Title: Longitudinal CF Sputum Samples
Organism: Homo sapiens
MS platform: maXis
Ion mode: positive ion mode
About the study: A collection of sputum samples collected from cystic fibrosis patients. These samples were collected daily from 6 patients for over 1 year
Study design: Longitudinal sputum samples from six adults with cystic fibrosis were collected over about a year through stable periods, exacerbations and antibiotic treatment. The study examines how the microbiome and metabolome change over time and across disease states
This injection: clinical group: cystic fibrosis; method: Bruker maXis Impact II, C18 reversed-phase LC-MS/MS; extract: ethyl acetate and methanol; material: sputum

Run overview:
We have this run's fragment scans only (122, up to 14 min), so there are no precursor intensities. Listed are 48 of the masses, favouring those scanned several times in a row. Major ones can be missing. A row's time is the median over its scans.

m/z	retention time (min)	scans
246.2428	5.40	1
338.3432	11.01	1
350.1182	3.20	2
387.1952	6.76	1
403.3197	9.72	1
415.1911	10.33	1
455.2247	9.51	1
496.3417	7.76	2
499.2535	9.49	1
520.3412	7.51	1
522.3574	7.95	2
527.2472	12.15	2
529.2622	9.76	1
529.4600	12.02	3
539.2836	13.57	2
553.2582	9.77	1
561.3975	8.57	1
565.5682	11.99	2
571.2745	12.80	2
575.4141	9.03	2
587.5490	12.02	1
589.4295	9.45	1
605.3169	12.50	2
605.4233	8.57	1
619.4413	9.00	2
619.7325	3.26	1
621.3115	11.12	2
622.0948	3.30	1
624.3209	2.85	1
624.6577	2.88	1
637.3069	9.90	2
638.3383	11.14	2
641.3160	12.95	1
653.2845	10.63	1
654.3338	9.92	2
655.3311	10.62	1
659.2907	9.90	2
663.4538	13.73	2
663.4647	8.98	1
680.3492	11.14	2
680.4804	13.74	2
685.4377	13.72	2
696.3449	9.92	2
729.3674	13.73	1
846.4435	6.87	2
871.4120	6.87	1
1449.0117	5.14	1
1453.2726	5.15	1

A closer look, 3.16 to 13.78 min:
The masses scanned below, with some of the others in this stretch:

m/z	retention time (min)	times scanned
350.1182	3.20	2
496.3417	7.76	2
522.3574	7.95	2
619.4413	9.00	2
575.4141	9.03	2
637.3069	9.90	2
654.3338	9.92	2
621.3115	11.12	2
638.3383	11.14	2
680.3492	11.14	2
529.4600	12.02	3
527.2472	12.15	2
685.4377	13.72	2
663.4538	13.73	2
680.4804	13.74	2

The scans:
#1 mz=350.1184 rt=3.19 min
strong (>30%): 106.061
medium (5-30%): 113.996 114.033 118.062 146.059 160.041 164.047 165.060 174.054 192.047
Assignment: C16H19N3O4S, seen as [M+H]+. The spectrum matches Ampicillin, CC1(C)SC2C(NC(=O)C(N)c3ccccc3)C(=O)N2C1C(=O)O (MSI level 2). (Organoheterocyclic compounds / Lactams).
Assigned peaks: 146.059 C9H8NO+ | 160.041 C6H10NO2S+ | 164.047 C4H10N3O2S+ | 174.054 C10H8NO2+ | 192.047 C10H10NOS+

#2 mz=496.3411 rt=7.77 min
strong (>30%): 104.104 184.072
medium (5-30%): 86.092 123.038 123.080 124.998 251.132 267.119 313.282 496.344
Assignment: Ion formula C24H51NO7P+; adduct and structure open. Estimated probability 0.99.
Assigned peaks: 123.080 C8H11O+ | 184.072 C5H15NO4P+ | 496.344 precursor

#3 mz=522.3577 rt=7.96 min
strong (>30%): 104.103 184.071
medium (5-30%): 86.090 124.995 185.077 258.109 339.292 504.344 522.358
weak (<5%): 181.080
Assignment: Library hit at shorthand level: LPC 18:1 | C26H52NO7P | [M+H]+. Double-bond position and branching are not determined. Class: lysophosphatidylcholine.
Assigned peaks: 184.071 C5H15NO4P+ | 258.109 C8H21NO6P+ | 504.344 C26H51NO6P+ (loss of H2O) | 522.358 precursor

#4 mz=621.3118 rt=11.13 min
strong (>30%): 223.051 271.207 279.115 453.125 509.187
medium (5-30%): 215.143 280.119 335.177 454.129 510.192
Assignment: Likely formula C33H50O7P2 ([M+H]+, ion C33H51O7P2+). Estimated probability 0.94.
Assigned peaks: 215.143 C15H19O+ | 223.051 C11H12O3P+ | 271.207 C19H27O+ | 453.125 C21H27O7P2+ | 509.187 C25H35O7P2+

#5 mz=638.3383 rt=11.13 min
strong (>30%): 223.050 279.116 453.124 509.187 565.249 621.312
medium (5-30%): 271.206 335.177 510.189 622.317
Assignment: Appears at about the same time as scan 4, and together they fit one molecule, C33H50O7P2, as [M+H]+ there and [M+NH4]+ here. [M+NH4]+ of C33H50O7P2; best candidate, uncertain: CC(C)(C)c1ccc(OP2OCC3(CO2)COP(=O)(Oc2ccc(C(C)(C)C)cc2C(C)(C)C)OC3)c(C(C)(C)C)c1. Estimated probability 0.53.
Candidates for C33H50O7P2 [M+NH4]+, with the chance of each: CC(C)(C)c1ccc(OP2OCC3(CO2)COP(=O)(Oc2ccc(C(C)(C)C)cc2C(C)(C)C)OC3)c(C(C)(C)C)c1 0.53 | something else 0.47
Assigned peaks: 271.206 C19H27O+ | 453.124 C21H27O7P2+ | 509.187 C25H35O7P2+ | 565.249 C29H43O7P2+ (loss of C4H11N) | 621.312 C33H51O7P2+ (loss of NH3)

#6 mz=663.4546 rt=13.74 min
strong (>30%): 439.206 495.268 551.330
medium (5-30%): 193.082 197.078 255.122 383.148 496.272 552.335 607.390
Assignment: Tentative: Tris(2,4-di-tert-butylphenyl)phosphate (C42H63O4P, [M+H]+), CC(C)(C)c1ccc(OP(=O)(Oc2ccc(C(C)(C)C)cc2C(C)(C)C)Oc2ccc(C(C)(C)C)cc2C(C)(C)C)c(C(C)(C)C)c1, or a close isomer. Compound class: Organic phosphoric acids and derivatives.
Assigned peaks: 439.206 C26H32O4P+ | 495.268 C30H40O4P+ | 551.330 C34H48O4P+ | 607.390 C38H56O4P+ (loss of C4H8)

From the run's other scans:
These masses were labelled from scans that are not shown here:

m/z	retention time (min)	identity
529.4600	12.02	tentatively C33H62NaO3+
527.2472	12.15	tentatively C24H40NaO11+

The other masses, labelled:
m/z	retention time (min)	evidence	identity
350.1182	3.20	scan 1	putatively Ampicillin, C16H19N3O4S [M+H]+
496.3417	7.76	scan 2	C24H51NO7P+
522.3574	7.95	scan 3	putatively LPC 18:1, C26H52NO7P [M+H]+
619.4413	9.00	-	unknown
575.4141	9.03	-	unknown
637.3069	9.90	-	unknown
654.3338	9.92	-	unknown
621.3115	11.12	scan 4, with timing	probably [M+H]+ of the molecule that gives 638.3383 (C33H50O7P2), usually a lab contaminant
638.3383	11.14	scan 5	tentatively CC(C)(C)c1ccc(OP2OCC3(CO2)COP(=O)(Oc2ccc(C(C)(C)C)cc2C(C)(C)C)OC3)c(C(C)(C)C)c1, C33H50O7P2 [M+NH4]+, usually a lab contaminant
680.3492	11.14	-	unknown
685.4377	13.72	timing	probably [M+Na]+ of the molecule that gives 663.4538 (tentatively Tris(2,4-di-tert-butylphenyl)phosphate or an isomer), usually a lab contaminant
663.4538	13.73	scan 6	tentatively Tris(2,4-di-tert-butylphenyl)phosphate or an isomer, C42H63O4P [M+H]+, usually a lab contaminant
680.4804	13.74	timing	probably [M+NH4]+ of the molecule that gives 663.4538 (tentatively Tris(2,4-di-tert-butylphenyl)phosphate or an isomer), usually a lab contaminant

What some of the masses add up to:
- At 11.14 min, 2 masses probably come from one molecule, tentatively CC(C)(C)c1ccc(OP2OCC3(CO2)COP(=O)(Oc2ccc(C(C)(C)C)cc2C(C)(C)C)OC3)c(C(C)(C)C)c1 (C33H50O7P2), usually a lab contaminant: 638.3383 [M+NH4]+ and 621.3115 [M+H]+.
- At 13.73 min, 3 masses probably come from one molecule, tentatively Tris(2,4-di-tert-butylphenyl)phosphate or an isomer (C42H63O4P), usually a lab contaminant: 663.4538 [M+H]+, 685.4377 [M+Na]+ and 680.4804 [M+NH4]+.